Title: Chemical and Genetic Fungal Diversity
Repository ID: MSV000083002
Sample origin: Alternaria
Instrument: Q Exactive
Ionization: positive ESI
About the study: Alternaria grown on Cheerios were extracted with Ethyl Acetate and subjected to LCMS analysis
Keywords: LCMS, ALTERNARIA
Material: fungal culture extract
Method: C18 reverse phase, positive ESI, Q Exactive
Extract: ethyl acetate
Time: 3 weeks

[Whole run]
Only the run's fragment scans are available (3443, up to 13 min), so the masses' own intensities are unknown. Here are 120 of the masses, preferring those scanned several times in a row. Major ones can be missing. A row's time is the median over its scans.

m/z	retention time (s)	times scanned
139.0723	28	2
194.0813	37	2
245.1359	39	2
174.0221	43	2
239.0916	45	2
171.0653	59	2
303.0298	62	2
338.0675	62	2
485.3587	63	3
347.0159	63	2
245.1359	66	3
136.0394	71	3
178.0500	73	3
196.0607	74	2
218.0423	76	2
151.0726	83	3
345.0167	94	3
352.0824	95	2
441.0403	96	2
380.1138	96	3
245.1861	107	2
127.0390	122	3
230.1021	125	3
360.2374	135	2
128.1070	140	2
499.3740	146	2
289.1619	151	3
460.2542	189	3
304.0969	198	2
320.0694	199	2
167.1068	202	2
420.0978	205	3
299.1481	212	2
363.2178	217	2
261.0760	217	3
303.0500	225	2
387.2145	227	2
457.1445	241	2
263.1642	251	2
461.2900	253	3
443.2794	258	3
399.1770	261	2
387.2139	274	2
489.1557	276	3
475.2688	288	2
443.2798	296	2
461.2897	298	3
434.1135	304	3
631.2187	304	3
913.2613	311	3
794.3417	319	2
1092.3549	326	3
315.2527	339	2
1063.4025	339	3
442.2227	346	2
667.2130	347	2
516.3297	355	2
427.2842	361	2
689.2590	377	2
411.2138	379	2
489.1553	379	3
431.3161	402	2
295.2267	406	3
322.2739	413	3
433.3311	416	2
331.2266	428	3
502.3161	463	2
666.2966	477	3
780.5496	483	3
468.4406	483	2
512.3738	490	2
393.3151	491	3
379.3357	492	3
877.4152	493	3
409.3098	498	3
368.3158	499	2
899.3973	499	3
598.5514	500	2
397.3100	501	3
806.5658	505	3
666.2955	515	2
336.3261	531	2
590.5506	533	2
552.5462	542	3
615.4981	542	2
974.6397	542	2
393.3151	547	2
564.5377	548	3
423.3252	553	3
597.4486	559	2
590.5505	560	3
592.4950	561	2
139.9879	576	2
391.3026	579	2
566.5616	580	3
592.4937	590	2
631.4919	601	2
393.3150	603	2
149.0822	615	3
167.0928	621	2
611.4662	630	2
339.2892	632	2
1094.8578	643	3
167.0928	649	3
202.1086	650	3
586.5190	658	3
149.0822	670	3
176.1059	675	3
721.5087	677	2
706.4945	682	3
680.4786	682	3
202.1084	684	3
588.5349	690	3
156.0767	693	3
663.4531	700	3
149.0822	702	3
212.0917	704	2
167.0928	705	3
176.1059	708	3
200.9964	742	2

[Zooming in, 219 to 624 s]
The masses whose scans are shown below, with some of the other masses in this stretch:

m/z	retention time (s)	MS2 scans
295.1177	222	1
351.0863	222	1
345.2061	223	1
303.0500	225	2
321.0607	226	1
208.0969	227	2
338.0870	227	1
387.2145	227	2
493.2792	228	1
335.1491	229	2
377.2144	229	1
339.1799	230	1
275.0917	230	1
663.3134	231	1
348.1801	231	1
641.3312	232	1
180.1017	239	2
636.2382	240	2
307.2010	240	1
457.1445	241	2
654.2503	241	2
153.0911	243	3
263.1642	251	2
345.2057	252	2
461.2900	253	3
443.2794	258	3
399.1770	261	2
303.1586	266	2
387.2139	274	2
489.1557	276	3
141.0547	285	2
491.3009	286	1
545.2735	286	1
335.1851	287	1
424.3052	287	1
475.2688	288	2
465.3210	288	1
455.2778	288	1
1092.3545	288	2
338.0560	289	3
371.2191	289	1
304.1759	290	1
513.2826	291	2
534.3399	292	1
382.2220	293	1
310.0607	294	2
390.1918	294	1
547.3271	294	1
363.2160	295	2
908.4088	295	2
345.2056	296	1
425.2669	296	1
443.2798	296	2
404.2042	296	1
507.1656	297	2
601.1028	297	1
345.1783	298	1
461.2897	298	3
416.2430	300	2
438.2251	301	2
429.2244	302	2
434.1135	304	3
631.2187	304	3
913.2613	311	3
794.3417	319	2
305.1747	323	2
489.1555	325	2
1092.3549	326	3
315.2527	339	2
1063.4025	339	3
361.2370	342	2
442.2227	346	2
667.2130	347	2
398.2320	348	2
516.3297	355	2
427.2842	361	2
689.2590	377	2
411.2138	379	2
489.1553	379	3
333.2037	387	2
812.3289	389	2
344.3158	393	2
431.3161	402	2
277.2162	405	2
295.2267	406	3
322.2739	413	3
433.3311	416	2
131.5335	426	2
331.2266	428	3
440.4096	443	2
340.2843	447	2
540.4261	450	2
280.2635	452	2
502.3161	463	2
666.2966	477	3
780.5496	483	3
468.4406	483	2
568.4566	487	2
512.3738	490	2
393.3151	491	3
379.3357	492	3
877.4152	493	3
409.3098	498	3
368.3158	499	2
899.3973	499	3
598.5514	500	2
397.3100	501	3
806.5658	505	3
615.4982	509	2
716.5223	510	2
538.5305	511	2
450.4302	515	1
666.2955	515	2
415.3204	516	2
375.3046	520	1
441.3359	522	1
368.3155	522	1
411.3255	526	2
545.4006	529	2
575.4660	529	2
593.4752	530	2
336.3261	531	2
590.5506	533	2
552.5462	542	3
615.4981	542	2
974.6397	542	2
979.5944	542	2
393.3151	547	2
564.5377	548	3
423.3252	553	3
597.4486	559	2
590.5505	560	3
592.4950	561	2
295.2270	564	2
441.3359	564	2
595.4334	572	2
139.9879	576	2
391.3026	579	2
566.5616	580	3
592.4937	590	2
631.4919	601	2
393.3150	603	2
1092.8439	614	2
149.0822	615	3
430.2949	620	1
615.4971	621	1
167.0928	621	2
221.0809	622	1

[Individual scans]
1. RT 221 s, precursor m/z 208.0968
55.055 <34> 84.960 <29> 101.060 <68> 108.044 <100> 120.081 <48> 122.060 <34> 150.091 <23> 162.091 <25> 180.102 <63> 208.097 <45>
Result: The ion is C11H14NO3+.
Peak formulas, by exact mass:
  55.055 C4H7+
  101.060 C5H9O2+
  108.044 C6H6NO+
  120.081 C8H10N+
  122.060 C7H8NO+
  150.091 C9H12NO+
  162.091 C10H12NO+
  180.102 C10H14NO2+
  208.097 C11H14NO3+ (precursor)
Chance of each structure:
  5-[2-formyl-5-(hydroxymethyl)pyrrol-1-yl]pentanoic acid, O=Cc1ccc(CO)n1CCCCC(=O)O as [M+H-H2O]+ (in silico) (0.06)
  CC(C)C1C(=O)OCc2ccc(C=O)n21 as [M+H]+ (0.06)
  CC(CC(=O)O)Cn1c(C=O)ccc1CO as [M+H-H2O]+ (in silico) (0.03)
  not listed (0.85)

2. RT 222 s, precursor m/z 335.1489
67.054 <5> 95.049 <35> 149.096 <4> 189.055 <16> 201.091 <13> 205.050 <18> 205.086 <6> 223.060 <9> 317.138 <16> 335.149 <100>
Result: The ion is C18H23O6+.
Peak formulas, by exact mass:
  67.054 C5H7+
  95.049 C6H7O+
  149.096 C10H13O+
  189.055 C11H9O3+
  201.091 C13H13O2+
  205.050 C11H9O4+
  205.086 C12H13O3+
  223.060 C11H11O5+
  317.138 C18H21O5+
  335.149 C18H23O6+ (precursor)

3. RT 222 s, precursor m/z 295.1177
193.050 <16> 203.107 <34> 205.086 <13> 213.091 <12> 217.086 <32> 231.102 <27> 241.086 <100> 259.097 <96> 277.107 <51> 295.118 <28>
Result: The ion is C15H19O6+.
Peak formulas, by exact mass:
  193.050 C10H9O4+
  203.107 C13H15O2+
  205.086 C12H13O3+
  213.091 C14H13O2+
  217.086 C13H13O3+
  231.102 C14H15O3+
  241.086 C15H13O3+
  259.097 C15H15O4+
  277.107 C15H17O5+
  295.118 C15H19O6+ (precursor)

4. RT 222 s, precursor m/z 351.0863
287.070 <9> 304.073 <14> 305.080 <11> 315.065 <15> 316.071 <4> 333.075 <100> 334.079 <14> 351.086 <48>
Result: The ion is C20H15O6+.
Peak formulas, by exact mass:
  287.070 C19H11O3+
  304.073 C19H12O4+•
  305.080 C19H13O4+
  315.065 C20H11O4+
  333.075 C20H13O5+
  351.086 C20H15O6+ (precursor)

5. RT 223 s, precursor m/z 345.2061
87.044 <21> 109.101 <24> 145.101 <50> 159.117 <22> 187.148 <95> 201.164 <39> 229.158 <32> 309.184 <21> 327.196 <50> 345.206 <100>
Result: The ion is C21H29O4+.
Peak formulas, by exact mass:
  87.044 C4H7O2+
  109.101 C8H13+
  145.101 C11H13+
  159.117 C12H15+
  187.148 C14H19+
  201.164 C15H21+
  229.158 C16H21O+
  309.184 C21H25O2+
  327.196 C21H27O3+
  345.206 C21H29O4+ (precursor)

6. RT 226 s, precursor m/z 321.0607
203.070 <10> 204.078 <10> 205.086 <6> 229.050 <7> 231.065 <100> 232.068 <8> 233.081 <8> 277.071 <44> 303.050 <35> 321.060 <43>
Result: The ion is C15H13O8+.
Peak formulas, by exact mass:
  203.070 C12H11O3+
  205.086 C12H13O3+
  229.050 C13H9O4+
  231.065 C13H11O4+
  233.081 C13H13O4+
  277.071 C14H13O6+
  303.050 C15H11O7+
  321.060 C15H13O8+ (precursor)

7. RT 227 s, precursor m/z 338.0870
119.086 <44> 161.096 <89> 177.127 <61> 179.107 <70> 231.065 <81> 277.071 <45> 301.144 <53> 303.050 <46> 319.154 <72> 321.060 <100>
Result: Tentatively alternarian acid, COc1cc(O)c(C(=O)O)c(-c2c(C)cc(C(=O)O)oc2=O)c1 or a related isomer (C15H12O8, [M+NH4]+).
Peak formulas, by exact mass:
  119.086 C9H11+
  161.096 C11H13O+
  231.065 C13H11O4+
  277.071 C14H13O6+
  303.050 C15H11O7+
  321.060 C15H13O8+
Chance of each structure for C15H12O8 [M+NH4]+:
  alternarian acid, COc1cc(O)c(C(=O)O)c(-c2c(C)cc(C(=O)O)oc2=O)c1 (0.19)
  COc1cc(O)cc(-c2c(C)cc(C(=O)O)oc2=O)c1C(=O)O (0.06)
  COc1cc(O)c(C(=O)O)c(-c2c(C)cc(=O)oc2C(=O)O)c1 (0.04)
  not listed (0.71)

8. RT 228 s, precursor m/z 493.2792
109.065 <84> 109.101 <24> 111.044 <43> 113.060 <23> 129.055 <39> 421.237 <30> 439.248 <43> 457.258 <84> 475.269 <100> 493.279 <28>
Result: The ion is C27H41O8+. Likely class: Steroids and steroid derivatives.
Peak formulas, by exact mass:
  109.065 C7H9O+
  109.101 C8H13+
  111.044 C6H7O2+
  113.060 C6H9O2+
  129.055 C6H9O3+
  421.237 C27H33O4+
  439.248 C27H35O5+
  457.258 C27H37O6+
  475.269 C27H39O7+
  493.279 C27H41O8+ (precursor)

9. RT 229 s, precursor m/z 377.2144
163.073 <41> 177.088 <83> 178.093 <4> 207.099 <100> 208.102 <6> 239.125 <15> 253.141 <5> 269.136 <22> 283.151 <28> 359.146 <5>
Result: Level 2: C14H28N6O6 | [M+H]+ | n1c(N(CO)COC)nc(N(COC)COC)nc1N(COC)COC No standard was run, so an isomer is possible.
Peak formulas, by exact mass:
  163.073 C6H7N6+
  177.088 C7H9N6+
  207.099 C8H11N6O+
  283.151 C11H19N6O3+

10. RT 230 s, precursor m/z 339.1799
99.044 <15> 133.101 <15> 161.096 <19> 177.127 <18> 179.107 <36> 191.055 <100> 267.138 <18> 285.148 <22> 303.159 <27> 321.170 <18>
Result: The ion is C18H27O6+.
Peak formulas, by exact mass:
  99.044 C5H7O2+
  133.101 C10H13+
  161.096 C11H13O+
  177.127 C12H17O+
  179.107 C11H15O2+
  191.055 C7H11O6+
  267.138 C18H19O2+
  285.148 C18H21O3+
  303.159 C18H23O4+
  321.170 C18H25O5+

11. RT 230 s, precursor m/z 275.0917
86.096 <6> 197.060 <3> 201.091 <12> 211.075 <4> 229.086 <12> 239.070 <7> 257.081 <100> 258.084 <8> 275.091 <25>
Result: The ion is C15H15O5+.
Peak formulas, by exact mass:
  201.091 C13H13O2+
  211.075 C14H11O2+
  229.086 C14H13O3+
  239.070 C15H11O3+
  257.081 C15H13O4+
  275.091 C15H15O5+ (precursor)

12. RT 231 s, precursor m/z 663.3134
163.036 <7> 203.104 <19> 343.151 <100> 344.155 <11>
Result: The ion is C36H48NaO10+.
Peak formulas, by exact mass:
  163.036 C7H8NaO3+
  203.104 C11H16NaO2+
  343.151 C18H24NaO5+

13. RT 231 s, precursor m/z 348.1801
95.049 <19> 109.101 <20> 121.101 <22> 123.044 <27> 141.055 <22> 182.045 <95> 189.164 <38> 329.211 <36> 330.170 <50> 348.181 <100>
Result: Ion C19H26NO5+, likely [M+H]+ of C19H25NO5; structure open.
Peak formulas, by exact mass:
  95.049 C6H7O+
  109.101 C8H13+
  121.101 C9H13+
  123.044 C7H7O2+
  141.055 C7H9O3+
  182.045 C8H8NO4+
  189.164 C14H21+
  330.170 C19H24NO4+
  348.181 C19H26NO5+ (precursor)

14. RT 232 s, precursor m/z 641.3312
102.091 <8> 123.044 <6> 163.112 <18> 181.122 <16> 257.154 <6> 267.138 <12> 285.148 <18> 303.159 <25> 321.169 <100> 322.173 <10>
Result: The ion is C36H49O10+.
Peak formulas, by exact mass:
  123.044 C7H7O2+
  163.112 C11H15O+
  181.122 C11H17O2+
  257.154 C17H21O2+
  267.138 C18H19O2+
  285.148 C18H21O3+
  303.159 C18H23O4+
  321.169 C18H25O5+

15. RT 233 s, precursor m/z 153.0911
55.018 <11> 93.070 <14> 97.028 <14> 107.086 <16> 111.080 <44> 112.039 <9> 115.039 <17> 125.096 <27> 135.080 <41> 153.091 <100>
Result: The ion is C9H13O2+.
Peak formulas, by exact mass:
  55.018 C3H3O+
  93.070 C7H9+
  97.028 C5H5O2+
  107.086 C8H11+
  111.080 C7H11O+
  125.096 C8H13O+
  135.080 C9H11O+
  153.091 C9H13O2+ (precursor)

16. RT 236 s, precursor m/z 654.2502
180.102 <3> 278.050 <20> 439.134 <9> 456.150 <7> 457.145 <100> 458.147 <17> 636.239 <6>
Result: Best formula C28H34F3N7O8 as [M+H]+; not identified further.
Peak formulas, by exact mass:
  278.050 C8H7F3N5O3+
  636.239 C28H33F3N7O7+

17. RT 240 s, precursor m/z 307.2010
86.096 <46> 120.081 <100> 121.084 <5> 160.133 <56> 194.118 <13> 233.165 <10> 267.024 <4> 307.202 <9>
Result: Ion C17H27N2O3+, likely [M+H]+ of C17H26N2O3; structure open. Likely class: Carboxylic acids and derivatives.
Peak formulas, by exact mass:
  86.096 C5H12N+
  120.081 C8H10N+
  160.133 C8H18NO2+
  194.118 C11H16NO2+
  233.165 C14H21N2O+
  307.202 C17H27N2O3+ (precursor)
Chance of each structure for C17H26N2O3 [M+H]+:
  CCOC(=O)C(CC(C)C)NC(=O)C(N)Cc1ccccc1 (in silico) (0.20)
  not listed (0.80)

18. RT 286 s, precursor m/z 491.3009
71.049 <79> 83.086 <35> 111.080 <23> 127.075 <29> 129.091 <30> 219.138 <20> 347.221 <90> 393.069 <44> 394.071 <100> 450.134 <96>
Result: Best ion formula, uncertain: C28H43O7+. This scan alone may not settle the call.
Peak formulas, by exact mass:
  71.049 C4H7O+
  83.086 C6H11+
  111.080 C7H11O+
  127.075 C7H11O2+
  129.091 C7H13O2+
  219.138 C14H19O2+
  347.221 C21H31O4+

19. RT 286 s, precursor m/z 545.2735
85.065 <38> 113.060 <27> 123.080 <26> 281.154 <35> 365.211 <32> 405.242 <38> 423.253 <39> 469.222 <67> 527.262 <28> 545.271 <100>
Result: Precursor loses H2O to 527.262, C6H12O6 to 365.211. Tentative formulas, best first: C30H41O9+ 0.79; C22H45N2O11S+ 0.11. Assuming C30H41O9+: assigned ions: 527.262 C30H39O8+, 469.222 C27H33O7+, 423.253 C27H35O4+, 405.242 C27H33O3+, 365.211 C24H29O3+, 281.154 C19H21O2+, 123.080 C8H11O+, 113.060 C6H9O2+, 85.065 C5H9O+. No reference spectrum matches.

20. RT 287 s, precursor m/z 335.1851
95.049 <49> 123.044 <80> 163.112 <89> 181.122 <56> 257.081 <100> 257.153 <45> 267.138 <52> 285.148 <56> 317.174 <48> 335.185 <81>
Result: Ion C19H27O5+, likely [M+H]+ of C19H26O5; structure open.
Peak formulas, by exact mass:
  95.049 C6H7O+
  123.044 C7H7O2+
  163.112 C11H15O+
  181.122 C11H17O2+
  257.153 C17H21O2+
  267.138 C18H19O2+
  285.148 C18H21O3+
  317.174 C19H25O4+
  335.185 C19H27O5+ (precursor)

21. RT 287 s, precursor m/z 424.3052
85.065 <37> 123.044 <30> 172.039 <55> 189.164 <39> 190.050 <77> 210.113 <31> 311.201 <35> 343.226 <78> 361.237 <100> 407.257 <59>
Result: Best ion formula, uncertain: C24H42NO5+.
Peak formulas, by exact mass:
  85.065 C5H9O+
  123.044 C7H7O2+
  172.039 C10H6NO2+
  189.164 C14H21+
  190.050 C10H8NO3+
  210.113 C11H16NO3+
  311.201 C21H27O2+
  343.226 C22H31O3+
  361.237 C22H33O4+

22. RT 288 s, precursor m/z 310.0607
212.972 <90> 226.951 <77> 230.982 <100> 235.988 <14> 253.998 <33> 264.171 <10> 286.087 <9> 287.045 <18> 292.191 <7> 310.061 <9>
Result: Reads as inorganic or metal-containing ion.

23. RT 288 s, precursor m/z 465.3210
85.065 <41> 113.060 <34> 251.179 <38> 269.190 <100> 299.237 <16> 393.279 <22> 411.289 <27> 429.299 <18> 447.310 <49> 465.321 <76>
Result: Ion C27H45O6+, likely [M+H]+ of C27H44O6; structure open.
Peak formulas, by exact mass:
  85.065 C5H9O+
  113.060 C6H9O2+
  251.179 C19H23+
  299.237 C21H31O+
  393.279 C27H37O2+
  411.289 C27H39O3+
  429.299 C27H41O4+
  447.310 C27H43O5+
  465.321 C27H45O6+ (precursor)

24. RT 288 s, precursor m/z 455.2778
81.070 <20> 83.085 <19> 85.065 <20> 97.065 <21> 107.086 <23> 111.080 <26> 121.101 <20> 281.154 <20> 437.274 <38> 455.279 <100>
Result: The ion is C28H39O5+.
Peak formulas, by exact mass:
  81.070 C6H9+
  83.085 C6H11+
  85.065 C5H9O+
  97.065 C6H9O+
  107.086 C8H11+
  111.080 C7H11O+
  121.101 C9H13+
  281.154 C19H21O2+
  455.279 C28H39O5+ (precursor)

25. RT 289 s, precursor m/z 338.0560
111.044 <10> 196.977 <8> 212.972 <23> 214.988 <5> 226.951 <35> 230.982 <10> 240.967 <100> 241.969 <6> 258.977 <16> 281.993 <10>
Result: Reads as inorganic or metal-containing ion.

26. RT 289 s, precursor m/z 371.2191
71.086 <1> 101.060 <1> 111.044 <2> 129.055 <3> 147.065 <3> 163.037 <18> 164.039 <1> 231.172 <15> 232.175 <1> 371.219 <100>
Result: Ion C21H32NaO4+, likely [M+Na]+ of C21H32O4; structure open.
Peak formulas, by exact mass:
  71.086 C5H11+
  101.060 C5H9O2+
  111.044 C6H7O2+
  129.055 C6H9O3+
  147.065 C6H11O4+
  163.037 C7H8NaO3+
  231.172 C14H24NaO+
  371.219 C21H32NaO4+ (precursor)
Chance of each structure for C21H32O4 [M+Na]+:
  ACTG toxin B, CC(C)=CCC=C(C)C1CCC(C)(O)C1CC1=C(O)CCC(O)C1=O (0.04)
  CC(C)=CCCC(C)C1(O)CCC2(C)OC3=C(CC21)C(=O)C(O)CC3 (0.04)
  Tricycloalternarene I, CC(C)=CCCC(C)(O)C1CCC2(C)OC3=C(CC12)C(=O)C(O)CC3 (0.04)
  not listed (0.88)

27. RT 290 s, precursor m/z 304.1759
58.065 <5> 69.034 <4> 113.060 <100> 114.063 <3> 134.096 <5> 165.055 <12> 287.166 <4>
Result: Ion C14H26NO6+, likely [M+NH4]+ of C14H22O6; structure open.
Peak formulas, by exact mass:
  113.060 C6H9O2+
  165.055 C9H9O3+
Chance of each structure for C14H22O6 [M+NH4]+:
  C=C(C)C(=O)OCCOCCOCCOC(=O)C(=C)C (0.60)
  not listed (0.40)

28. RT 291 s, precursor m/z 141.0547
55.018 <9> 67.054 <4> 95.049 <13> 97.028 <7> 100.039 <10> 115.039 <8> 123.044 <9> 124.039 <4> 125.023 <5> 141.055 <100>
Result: Precursor loses H2O to 123.044, CH2O2 to 95.049, C2H2O3 to 67.054. Low-mass fragments fit 125.023 C6H5O3+, 123.044 C7H7O2+, 115.039 C5H7O3+, 100.039 C4H6NO2+, 97.028 C5H5O2+, 95.049 C6H7O+, 67.054 C5H7+, 55.018 C3H3O+. Formula: undetermined. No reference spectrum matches.

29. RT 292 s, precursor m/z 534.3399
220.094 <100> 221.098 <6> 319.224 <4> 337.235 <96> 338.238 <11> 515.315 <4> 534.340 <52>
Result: Ion C28H49NNaO7+, likely [M+Na]+ of C28H49NO7; structure open.
Peak formulas, by exact mass:
  220.094 C10H15NNaO3+
  319.224 C18H32NaO3+
  337.235 C18H34NaO4+
  534.340 C28H49NNaO7+ (precursor)

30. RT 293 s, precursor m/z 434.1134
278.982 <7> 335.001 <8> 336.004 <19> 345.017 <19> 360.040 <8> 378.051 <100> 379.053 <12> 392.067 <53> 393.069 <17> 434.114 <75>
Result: Precursor loses C3H6 to 392.067, C4H8 to 378.051. Formula: undetermined. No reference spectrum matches.

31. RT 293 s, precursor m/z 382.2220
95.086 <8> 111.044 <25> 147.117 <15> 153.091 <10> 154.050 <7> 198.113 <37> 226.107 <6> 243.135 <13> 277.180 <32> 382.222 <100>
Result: Best ion formula, uncertain: C20H32NO6+. This scan alone may not settle the call.
Peak formulas, by exact mass:
  95.086 C7H11+
  111.044 C6H7O2+
  147.117 C11H15+
  153.091 C9H13O2+
  154.050 C7H8NO3+
  198.113 C10H16NO3+
  226.107 C11H16NO4+
  277.180 C17H25O3+
  382.222 C20H32NO6+ (precursor)

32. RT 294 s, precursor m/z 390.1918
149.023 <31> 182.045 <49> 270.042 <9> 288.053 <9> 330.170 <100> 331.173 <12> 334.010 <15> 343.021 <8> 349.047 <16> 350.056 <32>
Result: Ion C21H28NO6+, likely [M+H]+ of C21H27NO6; structure open.
Peak formulas, by exact mass:
  149.023 C8H5O3+
  182.045 C8H8NO4+
  330.170 C19H24NO4+

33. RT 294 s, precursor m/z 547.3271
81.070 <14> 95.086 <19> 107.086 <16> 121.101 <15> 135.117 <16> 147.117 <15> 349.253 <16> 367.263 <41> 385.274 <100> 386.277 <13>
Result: Ion C31H47O8+, likely [M+H]+ of C31H46O8; structure open.
Peak formulas, by exact mass:
  81.070 C6H9+
  95.086 C7H11+
  107.086 C8H11+
  121.101 C9H13+
  135.117 C10H15+
  147.117 C11H15+
  349.253 C25H33O+
  367.263 C25H35O2+
  385.274 C25H37O3+

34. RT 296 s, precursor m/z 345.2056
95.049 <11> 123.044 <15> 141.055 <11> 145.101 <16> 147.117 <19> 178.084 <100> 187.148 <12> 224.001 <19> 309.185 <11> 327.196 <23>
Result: Ion C21H29O4+, likely [M+H]+ of C21H28O4; structure open.

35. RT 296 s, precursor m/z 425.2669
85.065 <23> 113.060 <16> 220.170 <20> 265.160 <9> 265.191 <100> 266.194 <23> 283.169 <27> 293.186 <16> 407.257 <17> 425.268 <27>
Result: The ion is C27H37O4+. Much of the strong signal is not assigned to this ion.

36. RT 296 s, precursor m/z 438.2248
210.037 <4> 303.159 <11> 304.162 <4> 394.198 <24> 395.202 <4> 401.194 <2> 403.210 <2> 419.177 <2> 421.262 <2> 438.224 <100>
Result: Ion C24H33NNaO5+, likely [M+Na]+ of C24H33NO5; structure open. This scan alone may not settle the call.
Peak formulas, by exact mass:
  210.037 C7H9NNaO5+
  303.159 C18H23O4+
  394.198 C22H29NNaO4+
  438.224 C24H33NNaO5+ (precursor)

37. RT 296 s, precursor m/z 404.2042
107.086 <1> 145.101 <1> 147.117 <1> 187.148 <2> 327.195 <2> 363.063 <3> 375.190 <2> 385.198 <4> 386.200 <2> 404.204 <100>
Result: Best ion formula, uncertain: C20H31NNaO6+. Another ion of the same compound would help confirm this.
Peak formulas, by exact mass:
  107.086 C8H11+
  145.101 C11H13+
  147.117 C11H15+
  187.148 C14H19+
  404.204 C20H31NNaO6+ (precursor)

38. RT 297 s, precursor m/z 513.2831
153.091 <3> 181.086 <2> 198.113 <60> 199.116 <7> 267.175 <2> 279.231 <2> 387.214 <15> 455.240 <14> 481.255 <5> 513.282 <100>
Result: Ion C28H42NaO7+, likely [M+Na]+ of C28H42O7; structure open.

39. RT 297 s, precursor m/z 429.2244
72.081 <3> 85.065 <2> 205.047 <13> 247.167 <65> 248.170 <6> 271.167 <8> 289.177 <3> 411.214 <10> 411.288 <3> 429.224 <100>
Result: Ion C23H34NaO6+, likely [M+Na]+ of C23H34O6; structure open.
Peak formulas, by exact mass:
  205.047 C9H10NaO4+
  247.167 C14H24NaO2+
  271.167 C16H24NaO2+
  411.214 C23H32NaO5+
  429.224 C23H34NaO6+ (precursor)

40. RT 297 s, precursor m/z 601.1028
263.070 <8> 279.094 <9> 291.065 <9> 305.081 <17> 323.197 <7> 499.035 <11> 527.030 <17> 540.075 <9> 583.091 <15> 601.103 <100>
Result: Precursor loses H2O to 583.091. Tentative formulas, best first: C29H21N4O9S+ 0.17. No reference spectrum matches.

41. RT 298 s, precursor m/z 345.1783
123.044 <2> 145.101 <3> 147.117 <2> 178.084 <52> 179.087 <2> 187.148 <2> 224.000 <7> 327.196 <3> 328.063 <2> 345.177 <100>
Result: Best ion formula, uncertain: C17H26N2NaO4+. Another ion of the same compound would help confirm this.
Peak formulas, by exact mass:
  145.101 C11H13+
  178.084 C8H13NNaO2+
  187.148 C14H19+
  345.177 C17H26N2NaO4+ (precursor)

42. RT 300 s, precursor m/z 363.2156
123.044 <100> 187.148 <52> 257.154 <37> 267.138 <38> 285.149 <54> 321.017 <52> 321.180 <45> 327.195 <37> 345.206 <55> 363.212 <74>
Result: Precursor loses H2O to 345.206, 2 H2O to 327.195. Tentative formulas, best first: C21H31O5+ 0.86. Assuming C21H31O5+: fragment formulas: 345.206 C21H29O4+, 327.195 C21H27O3+, 285.149 C18H21O3+, 267.138 C18H19O2+, 257.154 C17H21O2+, 187.148 C14H19+, 123.044 C7H7O2+. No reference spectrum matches.

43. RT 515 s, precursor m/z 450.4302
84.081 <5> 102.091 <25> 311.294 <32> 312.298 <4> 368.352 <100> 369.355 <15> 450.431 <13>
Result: The ion is C29H56NO2+.
Peak formulas, by exact mass:
  84.081 C5H10N+
  102.091 C5H12NO+
  311.294 C20H39O2+
  368.352 C23H46NO2+
  450.431 C29H56NO2+ (precursor)

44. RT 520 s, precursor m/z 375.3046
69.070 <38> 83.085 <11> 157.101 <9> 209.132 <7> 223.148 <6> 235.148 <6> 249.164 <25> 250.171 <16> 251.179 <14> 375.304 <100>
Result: The ion is C28H39+.
Peak formulas, by exact mass:
  69.070 C5H9+
  83.085 C6H11+
  157.101 C12H13+
  209.132 C16H17+
  223.148 C17H19+
  235.148 C18H19+
  249.164 C19H21+
  250.171 C19H22+•
  251.179 C19H23+
  375.304 C28H39+ (precursor)

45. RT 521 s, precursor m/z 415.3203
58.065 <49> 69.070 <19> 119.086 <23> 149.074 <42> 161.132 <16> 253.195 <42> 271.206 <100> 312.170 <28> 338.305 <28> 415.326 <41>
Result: Ion C27H43O3+, likely [M+H]+ of C27H42O3; structure open.
Peak formulas, by exact mass:
  69.070 C5H9+
  119.086 C9H11+
  161.132 C12H17+
  253.195 C19H25+
  271.206 C19H27O+
Chance of each structure for C27H42O3 [M+H]+:
  3beta-HYDROXYISOALLOSPIROST-9(11)-ENE, CC1CCC2(OC1)OC1CC3C4CCC5CC(O)CCC5(C)C4=CCC3(C)C1C2C (0.22)
  not listed (0.78)

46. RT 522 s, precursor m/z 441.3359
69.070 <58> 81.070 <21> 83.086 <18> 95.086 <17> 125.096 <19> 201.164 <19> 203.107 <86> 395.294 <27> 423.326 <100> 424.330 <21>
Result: The ion is C29H45O3+.
Peak formulas, by exact mass:
  69.070 C5H9+
  81.070 C6H9+
  83.086 C6H11+
  95.086 C7H11+
  125.096 C8H13O+
  201.164 C15H21+
  203.107 C13H15O2+
  395.294 C27H39O2+
  423.326 C29H43O2+

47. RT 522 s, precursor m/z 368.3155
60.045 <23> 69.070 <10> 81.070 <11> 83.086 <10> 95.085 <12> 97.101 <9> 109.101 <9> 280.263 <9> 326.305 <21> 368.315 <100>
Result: Ion C22H42NO3+, likely [M+H]+ of C22H41NO3; structure open.
Peak formulas, by exact mass:
  60.045 C2H6NO+
  69.070 C5H9+
  81.070 C6H9+
  83.086 C6H11+
  95.085 C7H11+
  97.101 C7H13+
  109.101 C8H13+
  280.263 C18H34NO+
  326.305 C20H40NO2+
  368.315 C22H42NO3+ (precursor)

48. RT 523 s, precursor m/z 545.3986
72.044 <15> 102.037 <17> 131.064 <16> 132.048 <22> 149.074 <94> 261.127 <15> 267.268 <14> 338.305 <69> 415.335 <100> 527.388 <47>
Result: Ion C29H57N2O5S+, likely [M+H]+ of C29H56N2O5S; structure open. Likely class: Fatty Acyls.
Peak formulas, by exact mass:
  72.044 C3H6NO+
  102.037 C4H8NS+
  131.064 C5H11N2S+
  132.048 C5H10NOS+
  149.074 C5H13N2OS+
  267.268 C18H35O+
  338.305 C21H40NO2+
  415.335 C23H47N2O2S+
  527.388 C29H55N2O4S+
Chance of each structure for C29H56N2O5S [M+H]+:
  CCCCCCCCCCCCCCCCCC(=O)SCCNC(=O)CCNC(=O)C(O)C(C)(C)CO (in silico) (0.21)
  not listed (0.79)

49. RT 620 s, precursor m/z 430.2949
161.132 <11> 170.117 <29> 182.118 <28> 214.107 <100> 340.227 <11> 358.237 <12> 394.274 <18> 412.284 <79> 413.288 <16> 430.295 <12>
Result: Level 2: C26H39NO4 | [M+H]+ | CCC(C)c1c(O)c(C(=O)C2C3C(C)CC(C)CC3C=CC2C2(C)OC2C)c(O)n1C.
Peak formulas, by exact mass:
  161.132 C12H17+
  170.117 C9H16NO2+ (*c1c(O)c(C(C)CC)n(C)c1O)
  182.118 C10H16NO2+
  214.107 C10H16NO4+
  340.227 C22H30NO2+
  358.237 C22H32NO3+ (*C1C=CC2CC(C)CC(C)C2C1C(=O)c1c(O)c(C(C)CC)n(C)c1O)
  394.274 C26H36NO2+
  412.284 C26H38NO3+
  430.295 C26H40NO4+ (precursor)

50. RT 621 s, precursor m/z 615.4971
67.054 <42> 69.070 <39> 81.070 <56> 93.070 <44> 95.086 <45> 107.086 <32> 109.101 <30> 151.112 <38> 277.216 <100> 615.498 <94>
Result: Best ion formula, uncertain: C39H67O5+. Another ion of the same compound would help confirm this.
Peak formulas, by exact mass:
  67.054 C5H7+
  69.070 C5H9+
  81.070 C6H9+
  93.070 C7H9+
  95.086 C7H11+
  107.086 C8H11+
  109.101 C8H13+
  151.112 C10H15O+
  277.216 C18H29O2+
  615.498 C39H67O5+ (precursor)

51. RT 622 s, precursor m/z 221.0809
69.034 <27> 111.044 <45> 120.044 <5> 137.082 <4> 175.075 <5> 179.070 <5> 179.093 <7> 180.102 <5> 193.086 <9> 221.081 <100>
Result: The ion is C12H13O4+.
Peak formulas, by exact mass:
  69.034 C4H5O+
  111.044 C6H7O2+
  175.075 C11H11O2+
  179.070 C10H11O3+
  193.086 C11H13O3+
  221.081 C12H13O4+ (precursor)

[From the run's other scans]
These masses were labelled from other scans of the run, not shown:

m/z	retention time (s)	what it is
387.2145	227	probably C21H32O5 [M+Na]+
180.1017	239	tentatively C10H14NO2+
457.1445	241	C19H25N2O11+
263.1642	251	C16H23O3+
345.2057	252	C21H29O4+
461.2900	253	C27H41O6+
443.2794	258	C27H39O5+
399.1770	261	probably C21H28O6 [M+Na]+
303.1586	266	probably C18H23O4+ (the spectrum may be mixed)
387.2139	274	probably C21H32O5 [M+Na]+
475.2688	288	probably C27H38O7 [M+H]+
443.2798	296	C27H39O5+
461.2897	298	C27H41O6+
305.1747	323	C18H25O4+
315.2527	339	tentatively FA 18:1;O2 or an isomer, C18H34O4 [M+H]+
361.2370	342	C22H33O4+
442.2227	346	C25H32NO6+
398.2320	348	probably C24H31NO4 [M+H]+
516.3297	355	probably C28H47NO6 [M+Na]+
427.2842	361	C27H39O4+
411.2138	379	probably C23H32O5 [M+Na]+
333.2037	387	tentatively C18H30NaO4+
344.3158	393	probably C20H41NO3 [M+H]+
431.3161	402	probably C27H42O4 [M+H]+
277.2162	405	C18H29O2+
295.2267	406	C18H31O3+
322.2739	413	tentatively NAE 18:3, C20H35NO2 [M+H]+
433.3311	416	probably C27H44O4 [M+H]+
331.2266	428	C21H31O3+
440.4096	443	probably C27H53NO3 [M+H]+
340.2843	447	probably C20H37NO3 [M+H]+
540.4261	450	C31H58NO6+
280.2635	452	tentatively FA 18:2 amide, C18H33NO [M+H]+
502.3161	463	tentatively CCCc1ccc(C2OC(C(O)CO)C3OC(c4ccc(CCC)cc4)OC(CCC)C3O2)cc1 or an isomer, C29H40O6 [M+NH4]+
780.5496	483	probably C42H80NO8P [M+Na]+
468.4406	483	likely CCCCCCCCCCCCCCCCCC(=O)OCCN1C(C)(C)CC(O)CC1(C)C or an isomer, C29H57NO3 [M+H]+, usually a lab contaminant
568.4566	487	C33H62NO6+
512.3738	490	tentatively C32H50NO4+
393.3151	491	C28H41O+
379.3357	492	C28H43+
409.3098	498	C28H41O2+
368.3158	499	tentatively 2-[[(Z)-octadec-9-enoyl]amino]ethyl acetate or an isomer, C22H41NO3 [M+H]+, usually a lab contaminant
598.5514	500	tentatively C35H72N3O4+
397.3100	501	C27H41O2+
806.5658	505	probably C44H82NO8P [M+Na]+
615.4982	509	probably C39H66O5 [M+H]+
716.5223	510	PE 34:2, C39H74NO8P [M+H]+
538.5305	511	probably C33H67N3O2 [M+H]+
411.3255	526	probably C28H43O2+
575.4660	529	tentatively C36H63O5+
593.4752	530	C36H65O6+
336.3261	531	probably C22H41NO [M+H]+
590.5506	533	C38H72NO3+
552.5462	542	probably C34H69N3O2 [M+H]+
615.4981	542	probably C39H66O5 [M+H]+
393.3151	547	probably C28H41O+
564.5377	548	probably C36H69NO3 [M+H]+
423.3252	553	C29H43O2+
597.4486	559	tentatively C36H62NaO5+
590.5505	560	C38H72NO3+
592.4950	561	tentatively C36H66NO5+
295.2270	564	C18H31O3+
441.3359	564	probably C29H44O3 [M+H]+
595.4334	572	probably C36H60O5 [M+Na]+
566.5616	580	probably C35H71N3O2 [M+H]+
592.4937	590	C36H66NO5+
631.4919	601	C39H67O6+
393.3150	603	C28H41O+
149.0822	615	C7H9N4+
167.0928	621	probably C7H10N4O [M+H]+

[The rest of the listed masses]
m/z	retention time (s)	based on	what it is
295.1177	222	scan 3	C15H19O6+
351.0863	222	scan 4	C20H15O6+
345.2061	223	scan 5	C21H29O4+
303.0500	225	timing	probably [M+H-H2O]+ of the molecule that gives 338.0870 (tentatively alternarian acid or an isomer)
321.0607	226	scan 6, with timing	probably [M+H]+ of the molecule that gives 338.0870 (tentatively alternarian acid or an isomer)
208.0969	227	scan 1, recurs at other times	C11H14NO3+ (perhaps background, or a peak's tail)
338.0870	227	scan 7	tentatively alternarian acid or an isomer, C15H12O8 [M+NH4]+
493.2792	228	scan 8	C27H41O8+
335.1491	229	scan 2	C18H23O6+
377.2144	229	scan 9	putatively COCN(CO)c1nc(N(COC)COC)nc(N(COC)COC)n1, C14H28N6O6 [M+H]+, usually a lab contaminant
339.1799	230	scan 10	C18H27O6+
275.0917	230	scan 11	C15H15O5+
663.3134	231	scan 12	C36H48NaO10+
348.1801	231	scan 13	probably C19H25NO5 [M+H]+
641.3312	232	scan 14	C36H49O10+
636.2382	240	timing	probably [M+H-H2O]+ of the molecule that gives 654.2503 (C28H34F3N7O8)
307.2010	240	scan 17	probably C17H26N2O3 [M+H]+
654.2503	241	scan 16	probably C28H34F3N7O8 [M+H]+
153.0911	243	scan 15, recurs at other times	C9H13O2+ (perhaps background, or a peak's tail)
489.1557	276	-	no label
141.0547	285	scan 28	no label
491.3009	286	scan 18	tentatively C28H43O7+
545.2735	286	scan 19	no label
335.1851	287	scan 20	probably C19H26O5 [M+H]+
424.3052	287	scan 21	tentatively C24H42NO5+
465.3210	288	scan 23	probably C27H44O6 [M+H]+
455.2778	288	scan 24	C28H39O5+
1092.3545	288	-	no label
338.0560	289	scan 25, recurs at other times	probably an inorganic or metal-containing ion (perhaps background, or a peak's tail)
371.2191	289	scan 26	probably C21H32O4 [M+Na]+
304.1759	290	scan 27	probably C14H22O6 [M+NH4]+
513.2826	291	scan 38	probably C28H42O7 [M+Na]+
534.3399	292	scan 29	probably C28H49NO7 [M+Na]+
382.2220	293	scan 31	tentatively C20H32NO6+
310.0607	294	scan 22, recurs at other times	probably an inorganic or metal-containing ion (perhaps background, or a peak's tail)
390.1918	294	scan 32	probably C21H27NO6 [M+H]+
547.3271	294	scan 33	probably C31H46O8 [M+H]+
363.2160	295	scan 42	no label
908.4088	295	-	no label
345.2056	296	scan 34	probably C21H28O4 [M+H]+
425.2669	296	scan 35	probably C27H37O4+ (the spectrum may be mixed)
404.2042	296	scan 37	tentatively C20H31NNaO6+
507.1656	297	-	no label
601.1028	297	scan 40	no label
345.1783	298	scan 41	tentatively C17H26N2NaO4+
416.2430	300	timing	probably [M+H]+ of the molecule that gives 438.2251 (C24H33NO5)
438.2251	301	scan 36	probably C24H33NO5 [M+Na]+
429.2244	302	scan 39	probably C23H34O6 [M+Na]+
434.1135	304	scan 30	no label
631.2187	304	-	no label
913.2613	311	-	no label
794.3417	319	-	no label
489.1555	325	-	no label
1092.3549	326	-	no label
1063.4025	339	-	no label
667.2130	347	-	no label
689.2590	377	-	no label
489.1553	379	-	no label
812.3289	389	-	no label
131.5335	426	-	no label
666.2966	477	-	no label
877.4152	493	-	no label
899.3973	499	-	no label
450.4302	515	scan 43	C29H56NO2+
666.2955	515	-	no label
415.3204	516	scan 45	probably C27H42O3 [M+H]+
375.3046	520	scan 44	C28H39+
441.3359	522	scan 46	C29H45O3+
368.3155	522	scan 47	probably C22H41NO3 [M+H]+
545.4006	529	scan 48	probably C29H56N2O5S [M+H]+
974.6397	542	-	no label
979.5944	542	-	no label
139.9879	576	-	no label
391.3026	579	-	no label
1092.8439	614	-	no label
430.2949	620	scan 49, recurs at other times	putatively CCC(C)c1c(O)c(C(=O)C2C3C(C)CC(C)CC3C=CC2C2(C)OC2C)c(O)n1C, C26H39NO4 [M+H]+ (perhaps background, or a peak's tail)
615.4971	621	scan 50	tentatively C39H67O5+
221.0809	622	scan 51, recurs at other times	C12H13O4+ (perhaps background, or a peak's tail)

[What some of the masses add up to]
- At 227 s, 3 masses probably come from one molecule, tentatively alternarian acid or an isomer (C15H12O8): 338.0870 [M+NH4]+, 321.0607 [M+H]+ and 303.0500 [M+H-H2O]+.
- At 241 s, 2 masses probably come from one molecule, C28H34F3N7O8: 654.2503 [M+H]+ and 636.2382 [M+H-H2O]+.
- At 301 s, 2 masses probably come from one molecule, C24H33NO5: 438.2251 [M+Na]+ and 416.2430 [M+H]+.